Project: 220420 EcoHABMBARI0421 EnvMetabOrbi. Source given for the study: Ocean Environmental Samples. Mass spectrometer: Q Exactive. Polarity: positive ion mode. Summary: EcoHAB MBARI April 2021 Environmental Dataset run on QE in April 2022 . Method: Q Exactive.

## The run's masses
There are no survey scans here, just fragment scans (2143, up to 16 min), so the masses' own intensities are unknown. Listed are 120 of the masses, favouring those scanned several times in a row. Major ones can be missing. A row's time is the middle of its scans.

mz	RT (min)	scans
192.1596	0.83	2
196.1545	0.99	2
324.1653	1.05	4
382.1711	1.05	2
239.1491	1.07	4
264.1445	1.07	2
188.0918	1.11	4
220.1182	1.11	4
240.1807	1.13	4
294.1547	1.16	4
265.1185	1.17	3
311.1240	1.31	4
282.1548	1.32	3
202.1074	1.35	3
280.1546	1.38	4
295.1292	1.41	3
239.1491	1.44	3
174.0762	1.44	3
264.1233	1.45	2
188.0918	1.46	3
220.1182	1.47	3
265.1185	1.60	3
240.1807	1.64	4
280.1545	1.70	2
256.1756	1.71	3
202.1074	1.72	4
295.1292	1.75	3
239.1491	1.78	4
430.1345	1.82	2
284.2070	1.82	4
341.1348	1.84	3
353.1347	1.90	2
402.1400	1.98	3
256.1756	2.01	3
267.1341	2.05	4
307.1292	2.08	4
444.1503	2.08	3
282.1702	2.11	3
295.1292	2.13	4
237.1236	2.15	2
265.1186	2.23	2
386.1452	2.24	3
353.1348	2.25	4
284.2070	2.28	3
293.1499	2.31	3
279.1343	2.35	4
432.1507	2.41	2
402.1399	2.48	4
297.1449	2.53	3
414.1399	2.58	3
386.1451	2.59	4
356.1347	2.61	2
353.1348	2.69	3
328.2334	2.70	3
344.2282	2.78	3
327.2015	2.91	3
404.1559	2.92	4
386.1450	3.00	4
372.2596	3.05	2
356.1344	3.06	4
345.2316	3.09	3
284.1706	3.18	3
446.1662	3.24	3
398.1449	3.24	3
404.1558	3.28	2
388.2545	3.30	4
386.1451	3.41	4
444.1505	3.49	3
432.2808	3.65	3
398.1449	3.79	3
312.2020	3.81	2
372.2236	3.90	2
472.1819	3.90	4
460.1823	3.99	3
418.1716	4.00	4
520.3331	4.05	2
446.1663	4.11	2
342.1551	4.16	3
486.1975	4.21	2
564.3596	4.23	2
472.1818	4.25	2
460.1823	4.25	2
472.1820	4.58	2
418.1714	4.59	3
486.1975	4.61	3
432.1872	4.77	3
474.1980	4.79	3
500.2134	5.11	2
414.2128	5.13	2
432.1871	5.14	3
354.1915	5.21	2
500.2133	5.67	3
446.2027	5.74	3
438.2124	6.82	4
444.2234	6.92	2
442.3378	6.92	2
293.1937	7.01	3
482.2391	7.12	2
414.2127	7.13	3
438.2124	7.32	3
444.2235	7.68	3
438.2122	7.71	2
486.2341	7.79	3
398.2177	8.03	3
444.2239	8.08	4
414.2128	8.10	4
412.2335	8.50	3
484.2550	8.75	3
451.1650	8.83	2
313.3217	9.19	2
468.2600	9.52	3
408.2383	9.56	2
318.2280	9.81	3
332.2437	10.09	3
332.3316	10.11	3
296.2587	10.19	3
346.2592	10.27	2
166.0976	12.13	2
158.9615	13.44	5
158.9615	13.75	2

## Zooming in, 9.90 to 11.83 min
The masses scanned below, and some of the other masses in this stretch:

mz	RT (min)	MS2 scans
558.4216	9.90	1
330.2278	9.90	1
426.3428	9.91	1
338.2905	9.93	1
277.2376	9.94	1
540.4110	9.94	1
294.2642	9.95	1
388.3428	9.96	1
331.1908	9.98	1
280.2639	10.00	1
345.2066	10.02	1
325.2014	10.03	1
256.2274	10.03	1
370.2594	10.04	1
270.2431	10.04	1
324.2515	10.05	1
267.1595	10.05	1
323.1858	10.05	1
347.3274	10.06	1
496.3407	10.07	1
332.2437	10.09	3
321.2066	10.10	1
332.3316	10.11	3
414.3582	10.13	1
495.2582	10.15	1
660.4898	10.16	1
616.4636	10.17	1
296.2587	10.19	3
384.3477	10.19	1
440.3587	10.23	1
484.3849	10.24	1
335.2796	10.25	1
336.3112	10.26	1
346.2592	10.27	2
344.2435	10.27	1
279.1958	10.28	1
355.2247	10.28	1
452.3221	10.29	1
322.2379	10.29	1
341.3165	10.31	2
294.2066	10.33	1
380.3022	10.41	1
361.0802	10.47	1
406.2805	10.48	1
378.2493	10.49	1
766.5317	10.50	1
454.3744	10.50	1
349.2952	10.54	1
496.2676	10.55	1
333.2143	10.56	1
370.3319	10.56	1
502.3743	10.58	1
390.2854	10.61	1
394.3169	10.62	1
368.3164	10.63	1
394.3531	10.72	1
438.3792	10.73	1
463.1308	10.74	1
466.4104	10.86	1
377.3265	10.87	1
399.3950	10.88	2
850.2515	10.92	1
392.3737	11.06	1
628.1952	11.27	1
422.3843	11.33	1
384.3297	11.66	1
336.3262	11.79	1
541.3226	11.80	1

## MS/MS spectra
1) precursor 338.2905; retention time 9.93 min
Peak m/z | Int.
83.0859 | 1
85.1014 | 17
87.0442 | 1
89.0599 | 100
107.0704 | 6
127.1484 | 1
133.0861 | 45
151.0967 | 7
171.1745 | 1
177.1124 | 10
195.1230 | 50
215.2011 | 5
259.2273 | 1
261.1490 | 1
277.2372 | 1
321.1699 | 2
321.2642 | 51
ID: Likely formula C17H36O5 ([M+NH4]+, ion C17H40NO5+). Class: Organooxygen compounds.
Structure candidates for C17H36O5 [M+NH4]+, most likely first:
- 2-[2-[2-(2-nonoxyethoxy)ethoxy]ethoxy]ethanol, CCCCCCCCCOCCOCCOCCOCCO, p=0.34
- 2-[2-[2-[2-(7-methyloctoxy)ethoxy]ethoxy]ethoxy]ethanol, CC(C)CCCCCCOCCOCCOCCOCCO, p=0.06
- other, p=0.60
Peak assignments:
- m/z 321.2642 C17H37O5+ (loss of NH3)
- m/z 195.1230 C8H19O5+
- m/z 151.0967 C6H15O4+
- m/z 107.0704 C4H11O3+
- m/z 85.1014 C6H13+

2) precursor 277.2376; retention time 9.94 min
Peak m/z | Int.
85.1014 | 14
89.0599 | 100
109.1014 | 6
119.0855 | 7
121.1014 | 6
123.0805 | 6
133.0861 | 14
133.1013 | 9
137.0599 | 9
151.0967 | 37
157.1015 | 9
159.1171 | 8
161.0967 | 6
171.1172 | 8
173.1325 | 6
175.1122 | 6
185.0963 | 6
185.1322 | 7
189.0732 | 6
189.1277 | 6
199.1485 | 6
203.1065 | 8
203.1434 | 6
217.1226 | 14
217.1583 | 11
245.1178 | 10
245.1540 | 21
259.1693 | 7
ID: [M+H]+ of C15H32O4; a weak lead is 2-[2-(2-nonoxyethoxy)ethoxy]ethanol, CCCCCCCCCOCCOCCOCCO or something close to it.
Structure candidates for C15H32O4 [M+H]+, most likely first:
- 2-[2-(2-nonoxyethoxy)ethoxy]ethanol, CCCCCCCCCOCCOCCOCCO, p=0.25
- other, p=0.75
Peak assignments:
- m/z 151.0967 C6H15O4+
- m/z 133.1013 C10H13+
- m/z 123.0805 C8H11O+
- m/z 121.1014 C9H13+
- m/z 119.0855 C9H11+
- m/z 109.1014 C8H13+
- m/z 85.1014 C6H13+

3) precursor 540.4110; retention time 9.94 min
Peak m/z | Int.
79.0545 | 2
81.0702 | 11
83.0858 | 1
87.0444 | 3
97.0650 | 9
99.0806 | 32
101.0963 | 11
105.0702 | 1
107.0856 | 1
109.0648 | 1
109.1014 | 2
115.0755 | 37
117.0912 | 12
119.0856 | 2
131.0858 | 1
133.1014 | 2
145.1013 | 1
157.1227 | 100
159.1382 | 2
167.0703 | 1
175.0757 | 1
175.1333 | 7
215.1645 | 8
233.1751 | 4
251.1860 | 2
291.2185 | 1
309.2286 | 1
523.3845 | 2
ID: Likely formula C27H54O9 ([M+NH4]+, ion C27H58NO9+). Class: Organooxygen compounds.
Structure candidates for C27H54O9 [M+NH4]+, most likely first:
- C=CCOCC(C)OCC(C)OCC(C)OCC(C)OCC(C)OCC(C)OCC(C)OCC(C)O (in silico), p=0.20
- other, p=0.80
Peak assignments:
- m/z 215.1645 C12H23O3+
- m/z 175.1333 C9H19O3+
- m/z 157.1227 C9H17O2+
- m/z 117.0912 C6H13O2+
- m/z 115.0755 C6H11O2+
- m/z 101.0963 C6H13O+
- m/z 99.0806 C6H11O+
- m/z 97.0650 C6H9O+
- m/z 81.0702 C6H9+

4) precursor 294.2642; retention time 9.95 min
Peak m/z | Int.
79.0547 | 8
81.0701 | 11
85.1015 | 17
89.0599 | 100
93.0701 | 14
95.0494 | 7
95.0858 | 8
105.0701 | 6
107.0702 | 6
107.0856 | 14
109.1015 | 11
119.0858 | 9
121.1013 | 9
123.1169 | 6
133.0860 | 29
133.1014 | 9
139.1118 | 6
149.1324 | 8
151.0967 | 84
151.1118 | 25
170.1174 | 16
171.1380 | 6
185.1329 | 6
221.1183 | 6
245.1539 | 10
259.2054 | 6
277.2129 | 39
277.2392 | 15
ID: Elutes with scan 2, and together they fit one molecule, C15H32O4, as [M+H]+ there and [M+NH4]+ here. So this ion is probably C15H36NO4+.
Peak assignments:
- m/z 151.1118 C10H15O+
- m/z 151.0967 C6H15O4+
- m/z 149.1324 C11H17+
- m/z 139.1118 C9H15O+
- m/z 133.1014 C10H13+
- m/z 123.1169 C9H15+
- m/z 121.1013 C9H13+
- m/z 119.0858 C9H11+
- m/z 109.1015 C8H13+
- m/z 107.0856 C8H11+
- m/z 107.0702 C4H11O3+
- m/z 105.0701 C8H9+
- m/z 95.0858 C7H11+
- m/z 95.0494 C6H7O+
- m/z 93.0701 C7H9+
- m/z 85.1015 C6H13+
- m/z 81.0701 C6H9+
- m/z 79.0547 C6H7+

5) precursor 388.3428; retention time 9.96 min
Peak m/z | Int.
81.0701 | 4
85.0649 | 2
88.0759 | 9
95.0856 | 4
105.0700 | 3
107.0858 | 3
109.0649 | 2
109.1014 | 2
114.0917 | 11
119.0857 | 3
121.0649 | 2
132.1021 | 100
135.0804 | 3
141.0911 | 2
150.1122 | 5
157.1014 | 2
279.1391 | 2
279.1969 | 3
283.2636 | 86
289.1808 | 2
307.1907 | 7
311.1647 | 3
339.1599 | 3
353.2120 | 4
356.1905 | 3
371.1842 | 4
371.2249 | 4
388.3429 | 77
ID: Likely formula C22H45NO4 ([M+H]+, ion C22H46NO4+).
Structure candidates for C22H45NO4 [M+H]+, most likely first:
- 2-[bis(2-hydroxyethyl)amino]ethyl hexadecanoate, CCCCCCCCCCCCCCCC(=O)OCCN(CCO)CCO, p=0.43
- other, p=0.57
Peak assignments:
- m/z 388.3429 C22H46NO4+ (precursor)
- m/z 283.2636 C18H35O2+
- m/z 150.1122 C6H16NO3+
- m/z 132.1021 C6H14NO2+
- m/z 114.0917 C6H12NO+
- m/z 95.0856 C7H11+
- m/z 88.0759 C4H10NO+

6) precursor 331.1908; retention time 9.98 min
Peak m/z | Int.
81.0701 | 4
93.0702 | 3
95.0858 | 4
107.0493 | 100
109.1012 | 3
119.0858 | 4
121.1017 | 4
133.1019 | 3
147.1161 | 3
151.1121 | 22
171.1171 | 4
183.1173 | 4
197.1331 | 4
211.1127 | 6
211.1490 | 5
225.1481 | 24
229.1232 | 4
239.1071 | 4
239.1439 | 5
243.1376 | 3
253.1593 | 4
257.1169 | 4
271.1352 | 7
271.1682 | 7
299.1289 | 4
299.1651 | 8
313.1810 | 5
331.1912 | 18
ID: The ion is C20H27O4+.
Peak assignments:
- m/z 331.1912 C20H27O4+ (precursor)
- m/z 313.1810 C20H25O3+ (loss of H2O)
- m/z 299.1651 C19H23O3+ (loss of CH4O)
- m/z 239.1439 C17H19O+ (loss of C3H8O3)
- m/z 229.1232 C15H17O2+
- m/z 225.1481 C13H21O3+
- m/z 211.1490 C16H19+
- m/z 211.1127 C15H15O+
- m/z 151.1121 C10H15O+
- m/z 107.0493 C7H7O+
- m/z 95.0858 C7H11+
- m/z 81.0701 C6H9+

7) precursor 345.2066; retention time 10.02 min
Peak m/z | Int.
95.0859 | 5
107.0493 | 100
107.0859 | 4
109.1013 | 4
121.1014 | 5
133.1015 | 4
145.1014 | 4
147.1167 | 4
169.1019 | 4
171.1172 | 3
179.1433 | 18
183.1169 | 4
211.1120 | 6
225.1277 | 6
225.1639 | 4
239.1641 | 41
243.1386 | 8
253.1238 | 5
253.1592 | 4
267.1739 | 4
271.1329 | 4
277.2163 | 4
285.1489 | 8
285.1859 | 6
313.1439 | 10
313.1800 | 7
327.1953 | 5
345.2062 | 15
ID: Best ion formula, uncertain: C21H29O4+. This ion alone may not settle the call.
Peak assignments:
- m/z 345.2062 C21H29O4+ (precursor)
- m/z 327.1953 C21H27O3+ (loss of H2O)
- m/z 313.1800 C20H25O3+ (loss of CH4O)
- m/z 285.1859 C19H25O2+ (loss of C2H4O2)
- m/z 285.1489 C18H21O3+ (loss of C3H8O)
- m/z 267.1739 C19H23O+ (loss of C2H6O3)
- m/z 253.1592 C18H21O+ (loss of C3H8O3)
- m/z 243.1386 C16H19O2+
- m/z 239.1641 C14H23O3+
- m/z 225.1277 C16H17O+
- m/z 211.1120 C15H15O+
- m/z 183.1169 C14H15+
- m/z 179.1433 C12H19O+
- m/z 169.1019 C13H13+
- m/z 145.1014 C11H13+
- m/z 133.1015 C10H13+
- m/z 121.1014 C9H13+
- m/z 107.0493 C7H7O+
- m/z 95.0859 C7H11+

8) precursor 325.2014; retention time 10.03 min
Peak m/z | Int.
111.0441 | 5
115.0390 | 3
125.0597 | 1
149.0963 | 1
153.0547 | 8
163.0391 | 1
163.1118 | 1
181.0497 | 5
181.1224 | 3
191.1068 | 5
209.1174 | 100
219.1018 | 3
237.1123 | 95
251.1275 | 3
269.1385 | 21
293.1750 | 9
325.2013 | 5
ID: Best ion formula, uncertain: C18H29O5+.
Peak assignments:
- m/z 325.2013 C18H29O5+ (precursor)
- m/z 293.1750 C17H25O4+ (loss of CH4O)
- m/z 269.1385 C14H21O5+ (loss of C4H8)
- m/z 237.1123 C13H17O4+ (loss of C5H12O)
- m/z 209.1174 C12H17O3+
- m/z 191.1068 C12H15O2+
- m/z 181.0497 C9H9O4+
- m/z 153.0547 C8H9O3+
- m/z 111.0441 C6H7O2+

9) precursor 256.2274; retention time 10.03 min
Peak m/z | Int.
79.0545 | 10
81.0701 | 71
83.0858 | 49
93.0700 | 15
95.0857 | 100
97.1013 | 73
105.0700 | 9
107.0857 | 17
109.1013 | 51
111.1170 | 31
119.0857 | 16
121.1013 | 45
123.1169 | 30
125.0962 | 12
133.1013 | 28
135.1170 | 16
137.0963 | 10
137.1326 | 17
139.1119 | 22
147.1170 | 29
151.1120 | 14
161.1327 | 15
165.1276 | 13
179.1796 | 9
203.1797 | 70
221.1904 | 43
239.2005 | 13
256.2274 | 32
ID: The ion is C15H30NO2+.
Peak assignments:
- m/z 256.2274 C15H30NO2+ (precursor)
- m/z 239.2005 C15H27O2+ (loss of NH3)
- m/z 221.1904 C15H25O+ (loss of H2O + NH3)
- m/z 203.1797 C15H23+ (loss of 2 H2O + NH3)
- m/z 179.1796 C13H23+ (loss of C2H7NO2)
- m/z 161.1327 C12H17+
- m/z 139.1119 C9H15O+
- m/z 137.1326 C10H17+
- m/z 137.0963 C9H13O+
- m/z 135.1170 C10H15+
- m/z 133.1013 C10H13+
- m/z 125.0962 C8H13O+
- m/z 123.1169 C9H15+
- m/z 121.1013 C9H13+
- m/z 119.0857 C9H11+
- m/z 111.1170 C8H15+
- m/z 109.1013 C8H13+
- m/z 107.0857 C8H11+
- m/z 105.0700 C8H9+
- m/z 97.1013 C7H13+
- m/z 95.0857 C7H11+
- m/z 93.0700 C7H9+
- m/z 83.0858 C6H11+
- m/z 81.0701 C6H9+
- m/z 79.0545 C6H7+

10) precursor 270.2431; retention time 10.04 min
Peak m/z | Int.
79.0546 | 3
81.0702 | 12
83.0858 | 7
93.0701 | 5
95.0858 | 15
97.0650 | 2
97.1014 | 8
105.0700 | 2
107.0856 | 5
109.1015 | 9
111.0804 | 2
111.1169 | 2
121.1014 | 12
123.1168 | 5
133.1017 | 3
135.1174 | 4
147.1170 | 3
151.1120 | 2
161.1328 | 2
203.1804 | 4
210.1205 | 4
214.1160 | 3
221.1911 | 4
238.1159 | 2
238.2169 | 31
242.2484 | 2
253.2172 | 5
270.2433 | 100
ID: The ion is C16H32NO2+.
Peak assignments:
- m/z 270.2433 C16H32NO2+ (precursor)
- m/z 253.2172 C16H29O2+ (loss of NH3)
- m/z 242.2484 C15H32NO+ (loss of CO)
- m/z 238.2169 C15H28NO+ (loss of CH4O)
- m/z 221.1911 C15H25O+
- m/z 203.1804 C15H23+
- m/z 147.1170 C11H15+
- m/z 135.1174 C10H15+
- m/z 133.1017 C10H13+
- m/z 123.1168 C9H15+
- m/z 121.1014 C9H13+
- m/z 111.1169 C8H15+
- m/z 111.0804 C7H11O+
- m/z 109.1015 C8H13+
- m/z 107.0856 C8H11+
- m/z 105.0700 C8H9+
- m/z 97.1014 C7H13+
- m/z 97.0650 C6H9O+
- m/z 95.0858 C7H11+
- m/z 93.0701 C7H9+
- m/z 83.0858 C6H11+
- m/z 81.0702 C6H9+
- m/z 79.0546 C6H7+

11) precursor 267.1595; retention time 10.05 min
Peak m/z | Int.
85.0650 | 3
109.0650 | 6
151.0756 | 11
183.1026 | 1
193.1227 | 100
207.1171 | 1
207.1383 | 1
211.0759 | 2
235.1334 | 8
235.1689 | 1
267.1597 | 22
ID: Likely formula C15H22O4 ([M+H]+, ion C15H23O4+).
Peak assignments:
- m/z 267.1597 C15H23O4+ (precursor)
- m/z 235.1334 C14H19O3+ (loss of CH4O)
- m/z 193.1227 C12H17O2+ (loss of C3H6O2)
- m/z 151.0756 C9H11O2+
- m/z 109.0650 C7H9O+

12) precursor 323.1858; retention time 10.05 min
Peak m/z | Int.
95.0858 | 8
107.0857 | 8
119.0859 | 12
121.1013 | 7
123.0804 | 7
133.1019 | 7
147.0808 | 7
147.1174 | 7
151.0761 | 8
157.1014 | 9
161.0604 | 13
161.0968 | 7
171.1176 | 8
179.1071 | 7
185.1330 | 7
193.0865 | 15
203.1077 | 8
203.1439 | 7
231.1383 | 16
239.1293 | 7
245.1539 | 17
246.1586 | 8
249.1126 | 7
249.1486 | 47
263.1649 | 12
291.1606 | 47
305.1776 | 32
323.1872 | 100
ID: Likely formula C18H26O5 ([M+H]+, ion C18H27O5+).
Peak assignments:
- m/z 323.1872 C18H27O5+ (precursor)
- m/z 291.1606 C17H23O4+ (loss of CH4O)
- m/z 263.1649 C16H23O3+ (loss of C2H4O2)
- m/z 249.1486 C15H21O3+ (loss of C3H6O2)
- m/z 249.1126 C14H17O4+ (loss of C4H10O)
- m/z 245.1539 C16H21O2+ (loss of C2H6O3)
- m/z 231.1383 C15H19O2+ (loss of C3H8O3)
- m/z 203.1439 C14H19O+
- m/z 203.1077 C13H15O2+
- m/z 193.0865 C11H13O3+
- m/z 185.1330 C14H17+
- m/z 179.1071 C11H15O2+
- m/z 171.1176 C13H15+
- m/z 161.0968 C11H13O+
- m/z 161.0604 C10H9O2+
- m/z 157.1014 C12H13+
- m/z 151.0761 C9H11O2+
- m/z 147.1174 C11H15+
- m/z 147.0808 C10H11O+
- m/z 133.1019 C10H13+
- m/z 123.0804 C8H11O+
- m/z 121.1013 C9H13+
- m/z 119.0859 C9H11+
- m/z 107.0857 C8H11+
- m/z 95.0858 C7H11+

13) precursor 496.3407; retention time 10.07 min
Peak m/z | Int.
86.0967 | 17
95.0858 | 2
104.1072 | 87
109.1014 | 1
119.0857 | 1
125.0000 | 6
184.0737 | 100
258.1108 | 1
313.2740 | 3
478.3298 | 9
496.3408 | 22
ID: Lipid: LPC 16:0 (C24H50NO7P, [M+H]+). The spectrum gives chain length, not branching or attachment site.
Peak assignments:
- m/z 496.3408 C24H51NO7P+ (precursor)
- m/z 478.3298 C24H49NO6P+ (loss of H2O)
- m/z 184.0737 C5H15NO4P+
- m/z 125.0000 C2H6O4P+
- m/z 104.1072 C5H14NO+
- m/z 86.0967 C5H12N+

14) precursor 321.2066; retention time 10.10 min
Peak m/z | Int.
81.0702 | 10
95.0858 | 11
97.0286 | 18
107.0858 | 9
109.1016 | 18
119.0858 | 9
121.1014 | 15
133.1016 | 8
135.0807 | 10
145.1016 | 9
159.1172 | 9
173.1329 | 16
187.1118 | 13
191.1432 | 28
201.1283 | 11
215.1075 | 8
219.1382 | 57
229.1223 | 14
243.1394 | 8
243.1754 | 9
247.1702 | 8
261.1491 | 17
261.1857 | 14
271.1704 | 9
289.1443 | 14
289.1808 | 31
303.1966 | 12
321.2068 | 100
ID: The ion is C19H29O4+.
Peak assignments:
- m/z 321.2068 C19H29O4+ (precursor)
- m/z 303.1966 C19H27O3+ (loss of H2O)
- m/z 289.1808 C18H25O3+ (loss of CH4O)
- m/z 271.1704 C18H23O2+
- m/z 261.1857 C17H25O2+ (loss of C2H4O2)
- m/z 261.1491 C16H21O3+ (loss of C3H8O)
- m/z 247.1702 C16H23O2+ (loss of C3H6O2)
- m/z 243.1754 C17H23O+ (loss of C2H6O3)
- m/z 243.1394 C16H19O2+
- m/z 219.1382 C14H19O2+
- m/z 201.1283 C14H17O+
- m/z 191.1432 C13H19O+
- m/z 187.1118 C13H15O+
- m/z 173.1329 C13H17+
- m/z 159.1172 C12H15+
- m/z 145.1016 C11H13+
- m/z 135.0807 C9H11O+
- m/z 133.1016 C10H13+
- m/z 121.1014 C9H13+
- m/z 119.0858 C9H11+
- m/z 109.1016 C8H13+
- m/z 107.0858 C8H11+
- m/z 97.0286 C5H5O2+
- m/z 95.0858 C7H11+
- m/z 81.0702 C6H9+

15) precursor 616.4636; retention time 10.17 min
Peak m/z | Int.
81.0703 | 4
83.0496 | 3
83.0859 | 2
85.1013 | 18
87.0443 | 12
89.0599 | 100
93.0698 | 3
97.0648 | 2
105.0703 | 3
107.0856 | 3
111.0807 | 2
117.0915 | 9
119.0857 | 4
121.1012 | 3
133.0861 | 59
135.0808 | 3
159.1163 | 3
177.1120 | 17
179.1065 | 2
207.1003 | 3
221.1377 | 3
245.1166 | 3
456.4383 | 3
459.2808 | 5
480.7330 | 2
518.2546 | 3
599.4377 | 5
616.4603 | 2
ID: [M+NH4]+ of C30H62O11; a weak lead is CCCCCCCCCCOCCOCCOCCOCCOCCOCCOCCOCCOCCOCCO or something close to it.
Structure candidates for C30H62O11 [M+NH4]+, most likely first:
- CCCCCCCCCCOCCOCCOCCOCCOCCOCCOCCOCCOCCOCCO, p=0.35
- other, p=0.65
Peak assignments:
- m/z 616.4603 C30H66NO11+ (precursor)
- m/z 599.4377 C30H63O11+ (loss of NH3)
- m/z 459.2808 C20H43O11+
- m/z 177.1120 C8H17O4+
- m/z 133.0861 C6H13O3+
- m/z 117.0915 C6H13O2+
- m/z 89.0599 C4H9O2+
- m/z 87.0443 C4H7O2+
- m/z 85.1013 C6H13+

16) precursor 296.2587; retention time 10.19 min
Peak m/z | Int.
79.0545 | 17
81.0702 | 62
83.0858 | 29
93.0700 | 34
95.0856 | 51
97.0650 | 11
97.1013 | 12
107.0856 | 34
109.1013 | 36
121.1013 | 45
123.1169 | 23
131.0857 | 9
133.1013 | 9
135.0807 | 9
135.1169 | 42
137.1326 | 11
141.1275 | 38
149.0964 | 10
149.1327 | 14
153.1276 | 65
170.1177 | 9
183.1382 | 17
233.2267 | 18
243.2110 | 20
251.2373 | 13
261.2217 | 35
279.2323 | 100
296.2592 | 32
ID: The ion is C18H34NO2+.
Peak assignments:
- m/z 296.2592 C18H34NO2+ (precursor)
- m/z 279.2323 C18H31O2+ (loss of NH3)
- m/z 261.2217 C18H29O+ (loss of H2O + NH3)
- m/z 251.2373 C17H31O+ (loss of CH3NO)
- m/z 243.2110 C18H27+ (loss of 2 H2O + NH3)
- m/z 233.2267 C17H29+ (loss of CH5NO2)
- m/z 183.1382 C11H19O2+
- m/z 170.1177 C9H16NO2+
- m/z 153.1276 C10H17O+
- m/z 149.1327 C11H17+
- m/z 149.0964 C10H13O+
- m/z 141.1275 C9H17O+
- m/z 137.1326 C10H17+
- m/z 135.1169 C10H15+
- m/z 135.0807 C9H11O+
- m/z 133.1013 C10H13+
- m/z 131.0857 C10H11+
- m/z 123.1169 C9H15+
- m/z 121.1013 C9H13+
- m/z 109.1013 C8H13+
- m/z 107.0856 C8H11+
- m/z 97.1013 C7H13+
- m/z 97.0650 C6H9O+
- m/z 95.0856 C7H11+
- m/z 93.0700 C7H9+
- m/z 83.0858 C6H11+
- m/z 81.0702 C6H9+
- m/z 79.0545 C6H7+

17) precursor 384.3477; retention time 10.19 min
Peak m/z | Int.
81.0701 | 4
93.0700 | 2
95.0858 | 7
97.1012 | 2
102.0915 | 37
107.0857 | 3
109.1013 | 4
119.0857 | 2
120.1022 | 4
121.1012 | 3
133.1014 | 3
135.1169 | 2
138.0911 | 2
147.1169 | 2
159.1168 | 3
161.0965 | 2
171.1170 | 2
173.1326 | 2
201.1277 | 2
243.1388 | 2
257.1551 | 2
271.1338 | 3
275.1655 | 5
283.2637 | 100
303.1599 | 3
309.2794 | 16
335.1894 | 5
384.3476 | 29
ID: Best ion formula, uncertain: C23H46NO3+.
Structure candidates for C23H45NO3 [M+H]+, most likely first:
- 2-[2-hydroxyethyl(methyl)amino]ethyl (Z)-octadec-9-enoate, CCCCCCCCC=CCCCCCCCC(=O)OCCN(C)CCO, p=0.10
- Serinolamide A, CCCCCCCCCCCCCC=CCCC(=O)N(C)C(CO)COC, p=0.03
- other, p=0.87
Peak assignments:
- m/z 384.3476 C23H46NO3+ (precursor)
- m/z 309.2794 C20H37O2+ (loss of C3H9NO)
- m/z 283.2637 C18H35O2+
- m/z 102.0915 C5H12NO+
- m/z 95.0858 C7H11+

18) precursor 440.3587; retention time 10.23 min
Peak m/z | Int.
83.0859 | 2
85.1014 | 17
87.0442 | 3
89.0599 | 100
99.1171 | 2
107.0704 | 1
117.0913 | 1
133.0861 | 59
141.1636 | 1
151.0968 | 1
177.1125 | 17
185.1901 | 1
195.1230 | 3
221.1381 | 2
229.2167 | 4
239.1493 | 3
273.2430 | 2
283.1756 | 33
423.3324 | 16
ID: Likely formula C22H46O7 ([M+NH4]+, ion C22H50NO7+). Class: Organooxygen compounds.
Structure candidates for C22H46O7 [M+NH4]+, most likely first:
- CCCCCCCCCCOCCOCCOCCOCCOCCOCCO, p=0.45
- CC(C)CCCCCCCOCCOCCOCCOCCOCCOCCO, p=0.06
- other, p=0.49
Peak assignments:
- m/z 423.3324 C22H47O7+ (loss of NH3)
- m/z 283.1756 C12H27O7+
- m/z 177.1125 C8H17O4+
- m/z 133.0861 C6H13O3+
- m/z 89.0599 C4H9O2+
- m/z 85.1014 C6H13+

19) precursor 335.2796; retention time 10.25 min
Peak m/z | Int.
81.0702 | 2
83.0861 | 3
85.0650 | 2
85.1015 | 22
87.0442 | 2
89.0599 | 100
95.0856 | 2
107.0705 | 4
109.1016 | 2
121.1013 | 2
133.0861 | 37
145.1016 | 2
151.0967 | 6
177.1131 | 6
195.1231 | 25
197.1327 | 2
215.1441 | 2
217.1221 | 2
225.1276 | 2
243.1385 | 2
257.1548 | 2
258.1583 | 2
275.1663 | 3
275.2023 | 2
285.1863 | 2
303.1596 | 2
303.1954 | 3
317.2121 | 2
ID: Likely formula C18H38O5 ([M+H]+, ion C18H39O5+).
Peak assignments:
- m/z 195.1231 C8H19O5+
- m/z 151.0967 C6H15O4+
- m/z 107.0705 C4H11O3+
- m/z 85.1015 C6H13+

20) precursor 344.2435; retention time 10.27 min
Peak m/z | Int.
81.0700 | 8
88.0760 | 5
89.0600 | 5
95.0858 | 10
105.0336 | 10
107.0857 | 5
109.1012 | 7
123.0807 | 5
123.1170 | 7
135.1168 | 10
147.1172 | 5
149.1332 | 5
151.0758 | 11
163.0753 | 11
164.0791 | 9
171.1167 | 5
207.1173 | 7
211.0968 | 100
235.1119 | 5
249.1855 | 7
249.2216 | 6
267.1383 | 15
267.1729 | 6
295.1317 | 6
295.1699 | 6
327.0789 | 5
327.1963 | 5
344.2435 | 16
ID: Best ion formula, uncertain: C18H34NO5+. This ion alone may not settle the call. Some main peaks are unassigned, so the spectrum may be mixed.

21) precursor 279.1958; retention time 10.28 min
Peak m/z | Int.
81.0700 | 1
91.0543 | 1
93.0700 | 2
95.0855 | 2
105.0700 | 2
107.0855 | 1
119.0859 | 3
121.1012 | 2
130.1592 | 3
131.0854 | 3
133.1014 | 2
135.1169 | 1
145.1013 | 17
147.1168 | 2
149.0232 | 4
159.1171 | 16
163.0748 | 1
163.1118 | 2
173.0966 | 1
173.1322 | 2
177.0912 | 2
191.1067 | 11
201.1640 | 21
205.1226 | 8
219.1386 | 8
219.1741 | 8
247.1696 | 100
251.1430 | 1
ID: The ion is C17H27O3+.
Peak assignments:
- m/z 247.1696 C16H23O2+ (loss of CH4O)
- m/z 219.1741 C15H23O+ (loss of C2H4O2)
- m/z 219.1386 C14H19O2+ (loss of C3H8O)
- m/z 205.1226 C13H17O2+ (loss of C4H10O)
- m/z 201.1640 C15H21+ (loss of C2H6O3)
- m/z 191.1067 C12H15O2+ (loss of C5H12O)
- m/z 159.1171 C12H15+
- m/z 145.1013 C11H13+

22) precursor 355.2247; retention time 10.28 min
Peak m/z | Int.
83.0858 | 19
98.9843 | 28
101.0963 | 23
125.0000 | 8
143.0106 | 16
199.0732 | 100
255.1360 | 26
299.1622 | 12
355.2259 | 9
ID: Likely formula C16H35O6P ([M+H]+, ion C16H36O6P+). Class: Organic phosphoric acids and derivatives.
Structure candidates for C16H35O6P [M+H]+, most likely first:
- CCCCOCCOP(=O)(OCCCC)OCCOCCCC (in silico), p=0.22
- other, p=0.78
Peak assignments:
- m/z 355.2259 C16H36O6P+ (precursor)
- m/z 299.1622 C12H28O6P+ (loss of C4H8)
- m/z 255.1360 C10H24O5P+
- m/z 199.0732 C6H16O5P+
- m/z 143.0106 C2H8O5P+
- m/z 125.0000 C2H6O4P+
- m/z 101.0963 C6H13O+
- m/z 98.9843 H4O4P+
- m/z 83.0858 C6H11+

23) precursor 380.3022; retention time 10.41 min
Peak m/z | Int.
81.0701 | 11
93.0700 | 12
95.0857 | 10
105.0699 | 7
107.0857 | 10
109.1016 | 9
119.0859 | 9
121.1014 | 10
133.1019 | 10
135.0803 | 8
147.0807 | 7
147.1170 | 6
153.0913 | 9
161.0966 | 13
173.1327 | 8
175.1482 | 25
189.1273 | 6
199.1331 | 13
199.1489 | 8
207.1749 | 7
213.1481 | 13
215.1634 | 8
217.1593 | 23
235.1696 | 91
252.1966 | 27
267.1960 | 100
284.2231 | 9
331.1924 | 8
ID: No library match. No formula scored well. Small ions: 173.1327 C13H17+, 153.0913 C9H13O2+, 147.1170 C11H15+, 135.0803 C9H11O+, 133.1019 C10H13+, 121.1014 C9H13+, 119.0859 C9H11+, 109.1016 C8H13+, 107.0857 C8H11+, 105.0699 C8H9+, 95.0857 C7H11+, 93.0700 C7H9+, 81.0701 C6H9+.

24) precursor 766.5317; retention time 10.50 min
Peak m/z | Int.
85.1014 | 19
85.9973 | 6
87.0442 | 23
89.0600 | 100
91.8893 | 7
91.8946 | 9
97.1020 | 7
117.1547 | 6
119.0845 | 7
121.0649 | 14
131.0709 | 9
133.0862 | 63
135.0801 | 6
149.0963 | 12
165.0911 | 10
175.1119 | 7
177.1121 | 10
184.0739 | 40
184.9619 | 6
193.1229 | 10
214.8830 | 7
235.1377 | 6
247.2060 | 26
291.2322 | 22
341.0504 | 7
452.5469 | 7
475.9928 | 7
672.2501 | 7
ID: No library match. No formula scored well. Small ions: 149.0963 C10H13O+, 133.0862 C6H13O3+, 131.0709 C6H11O3+, 121.0649 C8H9O+, 89.0600 C4H9O2+, 87.0442 C4H7O2+, 85.1014 C6H13+.

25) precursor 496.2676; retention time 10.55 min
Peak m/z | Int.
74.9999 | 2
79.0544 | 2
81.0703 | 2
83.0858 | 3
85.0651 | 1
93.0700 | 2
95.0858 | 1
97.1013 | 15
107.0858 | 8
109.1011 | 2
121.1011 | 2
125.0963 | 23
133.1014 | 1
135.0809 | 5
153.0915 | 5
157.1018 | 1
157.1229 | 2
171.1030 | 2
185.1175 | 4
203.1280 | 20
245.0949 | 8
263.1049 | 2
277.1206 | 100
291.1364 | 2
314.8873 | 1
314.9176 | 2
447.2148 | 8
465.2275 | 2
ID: Likely formula C23H39ClO8 ([M+NH4]+, ion C23H43ClNO8+). Class: Carboxylic acids and derivatives.
Peak assignments:
- m/z 447.2148 C22H36ClO7+
- m/z 277.1206 C13H22ClO4+
- m/z 245.0949 C12H18ClO3+
- m/z 203.1280 C10H19O4+
- m/z 153.0915 C9H13O2+
- m/z 135.0809 C9H11O+
- m/z 125.0963 C8H13O+
- m/z 107.0858 C8H11+
- m/z 97.1013 C7H13+

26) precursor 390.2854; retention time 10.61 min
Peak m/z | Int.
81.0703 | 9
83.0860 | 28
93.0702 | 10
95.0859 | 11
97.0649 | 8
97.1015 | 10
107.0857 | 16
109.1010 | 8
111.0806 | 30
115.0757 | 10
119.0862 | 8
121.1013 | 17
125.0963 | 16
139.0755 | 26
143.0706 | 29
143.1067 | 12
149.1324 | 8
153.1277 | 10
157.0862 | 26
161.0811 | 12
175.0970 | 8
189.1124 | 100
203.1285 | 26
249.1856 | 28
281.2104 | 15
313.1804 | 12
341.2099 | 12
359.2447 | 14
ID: Likely formula C20H36O6 ([M+NH4]+, ion C20H40NO6+).
Peak assignments:
- m/z 203.1285 C10H19O4+
- m/z 189.1124 C9H17O4+
- m/z 175.0970 C8H15O4+
- m/z 161.0811 C7H13O4+
- m/z 157.0862 C8H13O3+
- m/z 153.1277 C10H17O+
- m/z 149.1324 C11H17+
- m/z 143.1067 C8H15O2+
- m/z 143.0706 C7H11O3+
- m/z 139.0755 C8H11O2+
- m/z 125.0963 C8H13O+
- m/z 121.1013 C9H13+
- m/z 119.0862 C9H11+
- m/z 115.0757 C6H11O2+
- m/z 111.0806 C7H11O+
- m/z 109.1010 C8H13+
- m/z 107.0857 C8H11+
- m/z 97.1015 C7H13+
- m/z 97.0649 C6H9O+
- m/z 95.0859 C7H11+
- m/z 93.0702 C7H9+
- m/z 83.0860 C6H11+
- m/z 81.0703 C6H9+

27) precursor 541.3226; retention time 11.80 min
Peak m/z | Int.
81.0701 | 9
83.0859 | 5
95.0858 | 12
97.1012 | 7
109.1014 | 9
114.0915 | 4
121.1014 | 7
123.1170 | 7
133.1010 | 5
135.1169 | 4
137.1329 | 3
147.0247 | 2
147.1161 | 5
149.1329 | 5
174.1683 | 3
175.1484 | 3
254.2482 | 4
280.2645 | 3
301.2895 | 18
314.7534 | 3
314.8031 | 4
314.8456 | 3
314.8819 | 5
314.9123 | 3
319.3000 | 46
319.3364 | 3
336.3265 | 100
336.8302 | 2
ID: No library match. No formula scored well. Small ions: 149.1329 C11H17+, 133.1010 C10H13+, 123.1170 C9H15+, 121.1014 C9H13+, 109.1014 C8H13+, 97.1012 C7H13+, 95.0858 C7H11+, 81.0701 C6H9+.

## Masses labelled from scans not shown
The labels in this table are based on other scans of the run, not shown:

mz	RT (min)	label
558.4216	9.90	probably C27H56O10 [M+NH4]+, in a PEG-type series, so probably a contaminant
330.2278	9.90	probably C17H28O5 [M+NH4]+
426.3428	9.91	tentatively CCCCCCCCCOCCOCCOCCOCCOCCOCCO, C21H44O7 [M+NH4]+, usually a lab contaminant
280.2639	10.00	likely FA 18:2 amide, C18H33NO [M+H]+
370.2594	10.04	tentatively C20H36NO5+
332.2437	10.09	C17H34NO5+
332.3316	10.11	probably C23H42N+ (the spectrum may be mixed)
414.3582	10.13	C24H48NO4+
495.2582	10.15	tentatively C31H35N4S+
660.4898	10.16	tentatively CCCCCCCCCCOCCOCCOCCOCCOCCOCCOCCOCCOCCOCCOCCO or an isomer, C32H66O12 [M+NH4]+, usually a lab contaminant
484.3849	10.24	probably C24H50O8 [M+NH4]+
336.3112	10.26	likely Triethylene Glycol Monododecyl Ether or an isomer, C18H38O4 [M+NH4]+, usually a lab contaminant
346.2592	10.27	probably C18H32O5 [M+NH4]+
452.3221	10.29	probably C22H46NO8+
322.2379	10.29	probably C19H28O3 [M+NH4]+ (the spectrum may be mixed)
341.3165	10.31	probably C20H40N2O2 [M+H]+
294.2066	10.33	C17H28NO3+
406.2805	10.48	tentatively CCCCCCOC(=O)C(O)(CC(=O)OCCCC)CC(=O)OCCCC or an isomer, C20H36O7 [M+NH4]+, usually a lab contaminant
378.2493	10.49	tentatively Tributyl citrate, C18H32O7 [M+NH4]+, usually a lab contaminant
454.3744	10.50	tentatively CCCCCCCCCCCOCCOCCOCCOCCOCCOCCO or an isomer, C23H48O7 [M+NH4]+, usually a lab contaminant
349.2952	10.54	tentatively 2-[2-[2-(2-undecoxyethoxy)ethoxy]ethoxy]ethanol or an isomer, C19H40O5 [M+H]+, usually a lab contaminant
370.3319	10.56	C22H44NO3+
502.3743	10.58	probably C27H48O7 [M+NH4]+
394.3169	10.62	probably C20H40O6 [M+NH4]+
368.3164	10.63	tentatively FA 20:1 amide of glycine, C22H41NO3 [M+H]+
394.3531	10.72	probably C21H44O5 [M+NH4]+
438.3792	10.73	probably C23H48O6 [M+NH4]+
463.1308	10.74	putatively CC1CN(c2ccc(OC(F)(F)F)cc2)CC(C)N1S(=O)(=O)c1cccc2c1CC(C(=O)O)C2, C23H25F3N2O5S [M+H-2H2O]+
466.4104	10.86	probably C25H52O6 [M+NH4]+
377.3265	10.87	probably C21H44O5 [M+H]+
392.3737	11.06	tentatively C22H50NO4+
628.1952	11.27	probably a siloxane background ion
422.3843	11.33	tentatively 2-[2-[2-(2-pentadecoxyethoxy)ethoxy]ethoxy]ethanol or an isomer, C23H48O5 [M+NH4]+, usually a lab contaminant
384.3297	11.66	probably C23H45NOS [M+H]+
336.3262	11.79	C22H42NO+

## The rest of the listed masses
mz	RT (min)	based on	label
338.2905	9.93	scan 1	probably C17H36O5 [M+NH4]+, in a PEG-type series, so probably a contaminant
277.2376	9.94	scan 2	tentatively 2-[2-(2-nonoxyethoxy)ethoxy]ethanol or an isomer, C15H32O4 [M+H]+, usually a lab contaminant
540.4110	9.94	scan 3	probably C27H54O9 [M+NH4]+
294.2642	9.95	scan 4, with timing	probably [M+NH4]+ of the molecule that gives 277.2376 (tentatively 2-[2-(2-nonoxyethoxy)ethoxy]ethanol or an isomer), usually a lab contaminant
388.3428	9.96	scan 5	probably C22H45NO4 [M+H]+
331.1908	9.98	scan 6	C20H27O4+
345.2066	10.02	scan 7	tentatively C21H29O4+
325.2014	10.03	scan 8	tentatively C18H29O5+
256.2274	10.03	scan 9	C15H30NO2+
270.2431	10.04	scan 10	C16H32NO2+
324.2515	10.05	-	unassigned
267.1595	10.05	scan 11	probably C15H22O4 [M+H]+
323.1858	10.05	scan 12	probably C18H26O5 [M+H]+
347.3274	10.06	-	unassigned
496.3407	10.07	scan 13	LPC 16:0, C24H50NO7P [M+H]+
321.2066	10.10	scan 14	C19H29O4+
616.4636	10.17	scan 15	tentatively CCCCCCCCCCOCCOCCOCCOCCOCCOCCOCCOCCOCCOCCO or an isomer, C30H62O11 [M+NH4]+, usually a lab contaminant
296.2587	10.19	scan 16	C18H34NO2+
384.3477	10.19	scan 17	tentatively C23H46NO3+
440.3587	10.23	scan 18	probably C22H46O7 [M+NH4]+
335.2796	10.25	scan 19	probably C18H38O5 [M+H]+
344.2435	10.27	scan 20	tentatively C18H34NO5+ (the spectrum may be mixed)
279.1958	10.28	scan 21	C17H27O3+
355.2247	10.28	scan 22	probably C16H35O6P [M+H]+
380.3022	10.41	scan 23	unassigned
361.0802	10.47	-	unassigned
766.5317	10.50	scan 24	unassigned
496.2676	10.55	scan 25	probably C23H39ClO8 [M+NH4]+
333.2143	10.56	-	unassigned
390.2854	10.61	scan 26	probably C20H36O6 [M+NH4]+
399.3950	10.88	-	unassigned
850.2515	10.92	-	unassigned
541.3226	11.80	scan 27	unassigned

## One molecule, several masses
- At 9.94 min, 2 masses probably come from one molecule, tentatively 2-[2-(2-nonoxyethoxy)ethoxy]ethanol or an isomer (C15H32O4), usually a lab contaminant: 277.2376 [M+H]+ and 294.2642 [M+NH4]+.